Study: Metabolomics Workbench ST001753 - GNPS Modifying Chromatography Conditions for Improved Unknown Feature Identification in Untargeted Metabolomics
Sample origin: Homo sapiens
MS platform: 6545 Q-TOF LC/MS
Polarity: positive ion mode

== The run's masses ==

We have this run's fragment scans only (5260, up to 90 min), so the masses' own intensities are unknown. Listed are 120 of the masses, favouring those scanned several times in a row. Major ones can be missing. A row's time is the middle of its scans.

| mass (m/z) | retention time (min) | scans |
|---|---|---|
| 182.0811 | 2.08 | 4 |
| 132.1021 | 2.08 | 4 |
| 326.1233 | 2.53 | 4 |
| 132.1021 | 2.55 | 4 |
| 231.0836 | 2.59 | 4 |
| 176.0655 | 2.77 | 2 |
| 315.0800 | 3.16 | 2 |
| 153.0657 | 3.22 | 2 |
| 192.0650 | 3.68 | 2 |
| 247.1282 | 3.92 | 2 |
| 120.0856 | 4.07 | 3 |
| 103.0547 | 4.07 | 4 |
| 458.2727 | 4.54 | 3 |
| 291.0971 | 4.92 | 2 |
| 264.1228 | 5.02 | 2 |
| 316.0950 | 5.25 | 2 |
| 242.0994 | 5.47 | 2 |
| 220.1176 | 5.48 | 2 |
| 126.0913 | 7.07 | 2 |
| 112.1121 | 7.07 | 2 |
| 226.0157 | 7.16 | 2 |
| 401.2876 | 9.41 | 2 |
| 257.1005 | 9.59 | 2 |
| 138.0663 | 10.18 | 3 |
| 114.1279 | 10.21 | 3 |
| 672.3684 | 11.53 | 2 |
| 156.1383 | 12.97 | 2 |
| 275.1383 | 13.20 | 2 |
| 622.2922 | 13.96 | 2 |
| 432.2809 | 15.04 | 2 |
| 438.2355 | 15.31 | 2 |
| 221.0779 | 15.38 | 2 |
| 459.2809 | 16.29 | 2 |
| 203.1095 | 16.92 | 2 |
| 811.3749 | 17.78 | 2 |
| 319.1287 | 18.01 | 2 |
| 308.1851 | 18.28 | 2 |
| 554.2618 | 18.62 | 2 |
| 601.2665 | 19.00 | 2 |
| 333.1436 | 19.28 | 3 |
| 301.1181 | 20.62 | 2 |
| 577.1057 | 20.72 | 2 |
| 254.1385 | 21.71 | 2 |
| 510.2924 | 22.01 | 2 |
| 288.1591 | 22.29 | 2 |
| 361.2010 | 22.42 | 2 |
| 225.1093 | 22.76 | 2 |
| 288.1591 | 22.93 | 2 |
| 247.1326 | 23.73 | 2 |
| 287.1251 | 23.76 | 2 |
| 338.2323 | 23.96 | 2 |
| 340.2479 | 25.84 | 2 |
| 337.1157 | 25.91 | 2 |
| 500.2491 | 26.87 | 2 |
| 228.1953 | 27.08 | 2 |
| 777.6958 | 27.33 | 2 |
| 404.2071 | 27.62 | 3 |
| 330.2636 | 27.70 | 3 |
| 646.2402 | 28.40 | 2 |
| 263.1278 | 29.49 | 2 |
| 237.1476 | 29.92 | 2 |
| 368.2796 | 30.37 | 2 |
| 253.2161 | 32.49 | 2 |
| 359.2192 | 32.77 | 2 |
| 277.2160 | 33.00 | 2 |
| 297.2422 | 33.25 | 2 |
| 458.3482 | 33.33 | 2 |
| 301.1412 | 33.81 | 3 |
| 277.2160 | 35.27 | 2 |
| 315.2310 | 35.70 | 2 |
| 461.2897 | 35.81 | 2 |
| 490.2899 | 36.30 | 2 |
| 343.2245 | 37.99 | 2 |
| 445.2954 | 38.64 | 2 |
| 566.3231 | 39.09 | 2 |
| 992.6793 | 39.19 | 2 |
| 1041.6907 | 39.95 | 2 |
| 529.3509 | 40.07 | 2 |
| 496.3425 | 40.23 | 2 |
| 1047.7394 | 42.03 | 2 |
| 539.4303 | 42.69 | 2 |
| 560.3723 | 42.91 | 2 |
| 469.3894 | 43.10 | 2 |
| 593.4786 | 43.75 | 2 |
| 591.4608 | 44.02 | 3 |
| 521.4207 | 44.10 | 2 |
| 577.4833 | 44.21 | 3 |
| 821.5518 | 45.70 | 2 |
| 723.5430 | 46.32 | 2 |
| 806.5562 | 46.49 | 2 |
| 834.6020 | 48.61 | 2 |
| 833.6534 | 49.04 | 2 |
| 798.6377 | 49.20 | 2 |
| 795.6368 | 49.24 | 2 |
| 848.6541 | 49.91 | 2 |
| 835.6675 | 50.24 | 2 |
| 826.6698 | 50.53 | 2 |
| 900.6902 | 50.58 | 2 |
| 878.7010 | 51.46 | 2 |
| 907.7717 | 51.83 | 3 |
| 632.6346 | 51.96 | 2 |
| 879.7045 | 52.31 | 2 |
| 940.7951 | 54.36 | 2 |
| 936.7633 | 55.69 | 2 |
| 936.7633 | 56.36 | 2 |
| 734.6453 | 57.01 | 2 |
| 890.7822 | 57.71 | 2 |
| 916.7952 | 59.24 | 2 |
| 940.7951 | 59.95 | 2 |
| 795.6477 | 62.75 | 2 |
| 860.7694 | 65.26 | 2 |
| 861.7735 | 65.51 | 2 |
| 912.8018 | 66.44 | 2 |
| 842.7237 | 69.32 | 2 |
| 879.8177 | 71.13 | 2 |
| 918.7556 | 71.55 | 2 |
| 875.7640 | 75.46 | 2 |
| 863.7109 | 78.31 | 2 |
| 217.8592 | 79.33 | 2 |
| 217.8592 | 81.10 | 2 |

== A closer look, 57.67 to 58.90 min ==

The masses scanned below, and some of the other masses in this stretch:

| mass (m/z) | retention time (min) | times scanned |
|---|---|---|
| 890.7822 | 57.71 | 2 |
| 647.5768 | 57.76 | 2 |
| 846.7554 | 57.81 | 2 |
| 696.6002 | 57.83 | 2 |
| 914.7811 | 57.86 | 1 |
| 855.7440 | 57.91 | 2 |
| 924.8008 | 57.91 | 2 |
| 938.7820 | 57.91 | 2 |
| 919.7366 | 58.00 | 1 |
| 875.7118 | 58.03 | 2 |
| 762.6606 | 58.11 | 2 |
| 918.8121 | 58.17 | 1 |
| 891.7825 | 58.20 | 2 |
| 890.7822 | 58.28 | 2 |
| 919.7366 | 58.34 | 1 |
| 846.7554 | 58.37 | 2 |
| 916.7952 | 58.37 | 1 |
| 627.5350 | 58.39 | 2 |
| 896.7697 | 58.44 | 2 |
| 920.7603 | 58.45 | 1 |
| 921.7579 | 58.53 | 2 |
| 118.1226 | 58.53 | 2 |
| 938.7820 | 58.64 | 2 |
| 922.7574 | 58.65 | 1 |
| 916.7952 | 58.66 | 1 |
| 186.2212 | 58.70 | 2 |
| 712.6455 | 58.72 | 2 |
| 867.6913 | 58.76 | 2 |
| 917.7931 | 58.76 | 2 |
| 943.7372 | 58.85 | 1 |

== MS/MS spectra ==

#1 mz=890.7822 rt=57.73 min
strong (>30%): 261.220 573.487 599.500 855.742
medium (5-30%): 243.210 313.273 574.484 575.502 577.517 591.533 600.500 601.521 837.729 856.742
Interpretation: Likely formula C55H100O7 ([M+NH4]+, ion C55H104NO7+). (p = 0.97). Class: Glycerolipids.
Fragment ions: 855.742 C55H99O6+ | 837.729 C55H97O5+ | 591.533 C38H71O4+ | 577.517 C37H69O4+ | 575.502 C37H67O4+ | 574.484 C36H64NO4+ | 573.487 C37H65O4+ | 313.273 C19H37O3+ | 261.220 C18H29O+ | 243.210 C18H27+

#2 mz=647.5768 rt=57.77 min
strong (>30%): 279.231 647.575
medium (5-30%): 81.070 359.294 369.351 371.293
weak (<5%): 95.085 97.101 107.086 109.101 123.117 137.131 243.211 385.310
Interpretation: Best ion formula, uncertain: C45H75O2+. (p = 0.71). Class: Steroids and steroid derivatives.
Fragment ions: 647.575 C45H75O2+ (precursor) | 385.310 C26H41O2+ | 371.293 C25H39O2+ | 369.351 C27H45+ | 359.294 C24H39O2+ | 279.231 C18H31O2+ | 243.211 C18H27+ | 123.117 C9H15+ | 109.101 C8H13+ | 107.086 C8H11+ | 97.101 C7H13+ | 95.085 C7H11+ | 81.070 C6H9+

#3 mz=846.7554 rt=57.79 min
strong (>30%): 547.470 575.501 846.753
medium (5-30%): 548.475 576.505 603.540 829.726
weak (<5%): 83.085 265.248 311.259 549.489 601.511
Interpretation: Level 3: TG 50:3 | C53H96O6 | [M+NH4]+.
Fragment ions: 846.753 C53H100NO6+ (precursor) | 829.726 C53H97O6+ | 575.501 C37H67O4+ | 547.470 C35H63O4+

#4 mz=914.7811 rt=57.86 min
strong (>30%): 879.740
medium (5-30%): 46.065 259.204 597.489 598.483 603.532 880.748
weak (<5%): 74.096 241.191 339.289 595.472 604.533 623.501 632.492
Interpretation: Likely formula C57H100O7 ([M+NH4]+, ion C57H104NO7+). (p = 0.92). Class: Glycerolipids.
Fragment ions: 880.748 C57H100O6+• | 879.740 C57H99O6+ | 603.532 C39H71O4+ | 598.483 C38H64NO4+ | 597.489 C39H65O4+ | 259.204 C18H27O+

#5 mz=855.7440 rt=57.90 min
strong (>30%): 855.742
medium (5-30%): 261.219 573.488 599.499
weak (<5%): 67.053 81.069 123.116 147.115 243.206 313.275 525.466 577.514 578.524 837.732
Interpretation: Best ion formula, uncertain: C55H99O6+.
Fragment ions: 855.742 C55H99O6+ (precursor) | 837.732 C55H97O5+ | 599.499 C39H67O4+ | 573.488 C37H65O4+ | 525.466 C36H61O2+ | 123.116 C9H15+ | 81.069 C6H9+ | 67.053 C5H7+

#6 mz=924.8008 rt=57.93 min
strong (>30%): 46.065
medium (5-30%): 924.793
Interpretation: Best ion formula, uncertain: C59H106NO6+. (p = 0.73)

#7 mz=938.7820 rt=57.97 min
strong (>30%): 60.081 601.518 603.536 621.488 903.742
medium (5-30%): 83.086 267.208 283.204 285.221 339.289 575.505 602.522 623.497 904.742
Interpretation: Best ion formula, uncertain: C59H104NO7+. (p = 0.66).
Fragment ions: 903.742 C59H99O6+ | 621.488 C41H65O4+ | 601.518 C39H69O4+ | 339.289 C21H39O3+ | 285.221 C20H29O+ | 283.204 C20H27O+ | 83.086 C6H11+

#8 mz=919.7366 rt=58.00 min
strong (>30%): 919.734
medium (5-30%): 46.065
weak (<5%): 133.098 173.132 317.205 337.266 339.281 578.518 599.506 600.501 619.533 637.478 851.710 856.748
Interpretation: Fragments with one fitting formula: 173.132 C13H17+, 46.065 C2H8N+. No confident formula. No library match.

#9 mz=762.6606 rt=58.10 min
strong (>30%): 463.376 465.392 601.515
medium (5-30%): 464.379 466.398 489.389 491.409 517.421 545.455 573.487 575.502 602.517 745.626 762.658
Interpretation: Lipid: TG 44:3 (C47H84O6, [M+NH4]+).
Fragment ions: 762.658 C47H88NO6+ (precursor) | 601.515 C39H69O4+ | 575.502 C37H67O4+ | 573.487 C37H65O4+ | 545.455 C35H61O4+ | 491.409 C31H55O4+ | 465.392 C29H53O4+ | 463.376 C29H51O4+

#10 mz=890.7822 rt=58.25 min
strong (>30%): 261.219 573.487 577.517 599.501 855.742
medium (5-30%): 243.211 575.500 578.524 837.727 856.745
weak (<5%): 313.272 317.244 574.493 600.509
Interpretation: Likely formula C55H100O7 ([M+NH4]+, ion C55H104NO7+). (p = 0.98). Class: Glycerolipids.
Fragment ions: 855.742 C55H99O6+ | 577.517 C37H69O4+ | 575.500 C37H67O4+ | 573.487 C37H65O4+ | 313.272 C19H37O3+ | 261.219 C18H29O+ | 243.211 C18H27+

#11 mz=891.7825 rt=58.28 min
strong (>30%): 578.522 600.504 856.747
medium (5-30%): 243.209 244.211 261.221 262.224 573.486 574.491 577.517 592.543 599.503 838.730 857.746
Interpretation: Best ion formula, uncertain: C55H104NO7+.

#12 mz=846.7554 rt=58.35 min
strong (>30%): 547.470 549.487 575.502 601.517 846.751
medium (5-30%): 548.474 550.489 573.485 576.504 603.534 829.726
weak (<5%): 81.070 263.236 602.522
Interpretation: Lipid: TG 50:3 (C53H96O6, [M+NH4]+).
Fragment ions: 846.751 C53H100NO6+ (precursor) | 829.726 C53H97O6+ | 603.534 C39H71O4+ | 601.517 C39H69O4+ | 575.502 C37H67O4+ | 573.485 C37H65O4+ | 549.487 C35H65O4+ | 547.470 C35H63O4+ | 263.236 C18H31O+

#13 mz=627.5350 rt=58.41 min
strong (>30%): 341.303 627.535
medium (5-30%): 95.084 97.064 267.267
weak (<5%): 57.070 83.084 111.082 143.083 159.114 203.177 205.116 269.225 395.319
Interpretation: Best ion formula, uncertain: C41H71O4+. (p = 0.61). Class: Glycerolipids.
Fragment ions: 627.535 C41H71O4+ (precursor) | 341.303 C21H41O3+ | 269.225 C20H29+ | 267.267 C18H35O+ | 97.064 C6H9O+ | 95.084 C7H11+ | 83.084 C6H11+ | 57.070 C4H9+

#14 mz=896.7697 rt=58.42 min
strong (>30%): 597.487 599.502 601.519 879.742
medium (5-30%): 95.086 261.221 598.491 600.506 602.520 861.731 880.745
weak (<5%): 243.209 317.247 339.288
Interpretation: Level 3: TG 54:6 | C57H98O6 | [M+NH4]+. Sum composition; the individual chains are not resolved.
Fragment ions: 879.742 C57H99O6+ | 861.731 C57H97O5+ | 601.519 C39H69O4+ | 599.502 C39H67O4+ | 597.487 C39H65O4+ | 339.288 C21H39O3+ | 317.247 C21H33O2+ | 261.221 C18H29O+ | 243.209 C18H27+ | 95.086 C7H11+

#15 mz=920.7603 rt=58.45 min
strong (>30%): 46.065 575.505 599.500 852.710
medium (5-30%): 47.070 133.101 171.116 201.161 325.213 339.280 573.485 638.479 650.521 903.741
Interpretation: Fragments with one fitting formula: 171.116 C13H15+, 133.101 C10H13+, 46.065 C2H8N+. No confident formula. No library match.

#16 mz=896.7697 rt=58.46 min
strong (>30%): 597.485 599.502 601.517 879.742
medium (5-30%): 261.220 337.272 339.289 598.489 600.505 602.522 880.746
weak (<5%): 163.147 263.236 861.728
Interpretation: [M+NH4]+ of TG 54:6, C57H98O6 (rule-based lipid annotation).
Fragment ions: 879.742 C57H99O6+ | 861.728 C57H97O5+ | 601.517 C39H69O4+ | 599.502 C39H67O4+ | 597.485 C39H65O4+ | 339.289 C21H39O3+ | 337.272 C21H37O3+ | 263.236 C18H31O+ | 261.220 C18H29O+ | 163.147 C12H19+

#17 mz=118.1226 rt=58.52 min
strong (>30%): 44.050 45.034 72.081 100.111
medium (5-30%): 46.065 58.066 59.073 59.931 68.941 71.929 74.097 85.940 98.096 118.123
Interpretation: Level 2: N,N-Diethylethanolamine | C6H15NO | [M+H]+ | CCN(CC)CCO. Class: Organic nitrogen compounds > Organonitrogen compounds.
Fragment ions: 118.123 C6H16NO+ (precursor) | 100.111 C6H14N+ | 74.097 C4H12N+ | 72.081 C4H10N+ | 58.066 C3H8N+ | 46.065 C2H8N+ | 45.034 C2H5O+ | 44.050 C2H6N+

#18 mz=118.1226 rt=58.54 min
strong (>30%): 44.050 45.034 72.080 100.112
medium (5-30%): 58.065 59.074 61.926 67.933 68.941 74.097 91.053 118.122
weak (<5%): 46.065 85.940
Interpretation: N,N-Diethylethanolamine, C6H15NO, [M+H]+, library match (level 2). SMILES CCN(CC)CCO. Belongs to Organic nitrogen compounds > Organonitrogen compounds.
Fragment ions: 118.122 C6H16NO+ (precursor) | 100.112 C6H14N+ | 74.097 C4H12N+ | 72.080 C4H10N+ | 58.065 C3H8N+ | 46.065 C2H8N+ | 45.034 C2H5O+ | 44.050 C2H6N+

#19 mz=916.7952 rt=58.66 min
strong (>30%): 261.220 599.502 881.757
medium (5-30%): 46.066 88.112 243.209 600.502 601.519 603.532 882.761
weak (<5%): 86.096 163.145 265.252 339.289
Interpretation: Composition C57H106NO7+; not identified further. (p = 0.94). Class: Glycerolipids.
Fragment ions: 881.757 C57H101O6+ | 603.532 C39H71O4+ | 601.519 C39H69O4+ | 599.502 C39H67O4+ | 261.220 C18H29O+ | 243.209 C18H27+

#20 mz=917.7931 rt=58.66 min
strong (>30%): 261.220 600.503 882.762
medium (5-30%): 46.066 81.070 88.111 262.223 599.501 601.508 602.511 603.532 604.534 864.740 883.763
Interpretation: Fragments with one fitting formula: 88.111 C5H14N+, 81.070 C6H9+, 46.066 C2H8N+. No confident formula. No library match.

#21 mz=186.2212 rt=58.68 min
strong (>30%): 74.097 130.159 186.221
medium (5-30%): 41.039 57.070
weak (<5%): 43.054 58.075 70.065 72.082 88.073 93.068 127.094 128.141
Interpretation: Composition C12H28N+; not identified further. (p = 1.00). Class: Organonitrogen compounds.
Fragment ions: 186.221 C12H28N+ (precursor) | 130.159 C8H20N+ | 74.097 C4H12N+ | 57.070 C4H9+ | 43.054 C3H7+ | 41.039 C3H5+

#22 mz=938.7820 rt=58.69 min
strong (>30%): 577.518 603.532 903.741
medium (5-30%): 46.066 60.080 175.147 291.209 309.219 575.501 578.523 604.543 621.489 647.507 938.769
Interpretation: Best ion formula, uncertain: C57H105NNaO7+. This ion alone may not settle the call. (p = 0.67).
Fragment ions: 938.769 C57H105NNaO7+ (precursor) | 604.543 C40H71NNaO+ | 577.518 C37H69O4+ | 291.209 C22H27+ | 175.147 C13H19+ | 60.080 C3H10N+ | 46.066 C2H8N+

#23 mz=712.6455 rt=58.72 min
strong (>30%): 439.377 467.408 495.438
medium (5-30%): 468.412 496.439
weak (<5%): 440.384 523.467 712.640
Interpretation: triacylglycerol; TG 40:0; C43H82O6; [M+NH4]+.
Fragment ions: 712.640 C43H86NO6+ (precursor) | 495.438 C31H59O4+ | 467.408 C29H55O4+ | 439.377 C27H51O4+

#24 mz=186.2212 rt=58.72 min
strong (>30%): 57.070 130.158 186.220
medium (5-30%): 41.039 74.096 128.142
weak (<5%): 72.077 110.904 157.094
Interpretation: Composition C12H28N+; not identified further. (p = 1.00). Class: Organonitrogen compounds.
Fragment ions: 186.220 C12H28N+ (precursor) | 130.158 C8H20N+ | 74.096 C4H12N+ | 57.070 C4H9+ | 41.039 C3H5+

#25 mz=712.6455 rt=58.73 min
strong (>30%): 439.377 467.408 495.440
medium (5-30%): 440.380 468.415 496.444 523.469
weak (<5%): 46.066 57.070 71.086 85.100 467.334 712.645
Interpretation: [M+NH4]+ of TG 40:0, C43H82O6 (rule-based lipid annotation).
Fragment ions: 712.645 C43H86NO6+ (precursor) | 523.469 C33H63O4+ | 495.440 C31H59O4+ | 467.408 C29H55O4+ | 439.377 C27H51O4+ | 85.100 C6H13+ | 57.070 C4H9+

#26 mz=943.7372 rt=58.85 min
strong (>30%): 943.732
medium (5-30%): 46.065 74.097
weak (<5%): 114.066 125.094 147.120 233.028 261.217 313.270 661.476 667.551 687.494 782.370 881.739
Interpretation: Fragments with one fitting formula: 74.097 C4H12N+, 46.065 C2H8N+. No confident formula. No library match.

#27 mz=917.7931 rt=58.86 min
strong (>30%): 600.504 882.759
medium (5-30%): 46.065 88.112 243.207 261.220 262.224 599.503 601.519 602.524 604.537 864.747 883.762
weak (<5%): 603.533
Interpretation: Fragments with one fitting formula: 88.112 C5H14N+, 46.065 C2H8N+. No confident formula. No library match.

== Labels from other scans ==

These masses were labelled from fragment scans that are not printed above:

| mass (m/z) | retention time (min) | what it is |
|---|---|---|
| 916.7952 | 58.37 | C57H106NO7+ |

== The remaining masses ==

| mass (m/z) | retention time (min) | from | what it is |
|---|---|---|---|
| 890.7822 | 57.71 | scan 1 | probably C55H100O7 [M+NH4]+ |
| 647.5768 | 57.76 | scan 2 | tentatively C45H75O2+ |
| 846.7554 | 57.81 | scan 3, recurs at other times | TG 50:3, C53H96O6 [M+NH4]+ (perhaps background, or a peak's tail) |
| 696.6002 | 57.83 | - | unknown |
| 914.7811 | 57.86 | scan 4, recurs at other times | probably C57H100O7 [M+NH4]+ (perhaps background, or a peak's tail) |
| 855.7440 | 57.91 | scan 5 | tentatively C55H99O6+ |
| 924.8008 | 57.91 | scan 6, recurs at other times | tentatively C59H106NO6+ (perhaps background, or a peak's tail) |
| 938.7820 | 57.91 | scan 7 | tentatively C59H104NO7+ |
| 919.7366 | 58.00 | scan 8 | unknown |
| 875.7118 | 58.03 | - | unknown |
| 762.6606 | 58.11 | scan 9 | TG 44:3, C47H84O6 [M+NH4]+ |
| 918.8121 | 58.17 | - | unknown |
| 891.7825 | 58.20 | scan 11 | perhaps an isotope peak of C55H104NO7+ |
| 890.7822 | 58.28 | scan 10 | probably C55H100O7 [M+NH4]+ |
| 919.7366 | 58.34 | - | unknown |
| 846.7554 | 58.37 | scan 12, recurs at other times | TG 50:3, C53H96O6 [M+NH4]+ (perhaps background, or a peak's tail) |
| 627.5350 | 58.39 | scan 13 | tentatively C41H71O4+ |
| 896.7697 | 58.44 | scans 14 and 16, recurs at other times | TG 54:6, C57H98O6 [M+NH4]+ (perhaps background, or a peak's tail) |
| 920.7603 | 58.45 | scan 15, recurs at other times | unknown (perhaps background, or a peak's tail) |
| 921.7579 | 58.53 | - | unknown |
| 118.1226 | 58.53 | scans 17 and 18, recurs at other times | putatively N,N-Diethylethanolamine, C6H15NO [M+H]+, usually a lab contaminant (perhaps background, or a peak's tail) |
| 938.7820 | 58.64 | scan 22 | tentatively C57H105NNaO7+ |
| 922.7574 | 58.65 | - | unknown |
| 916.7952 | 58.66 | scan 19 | C57H106NO7+ |
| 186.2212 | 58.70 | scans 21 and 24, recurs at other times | C12H28N+ (perhaps background, or a peak's tail) |
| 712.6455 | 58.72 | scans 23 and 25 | TG 40:0, C43H82O6 [M+NH4]+ |
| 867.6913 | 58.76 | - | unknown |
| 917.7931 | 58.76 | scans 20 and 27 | unknown |
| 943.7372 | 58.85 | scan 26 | unknown |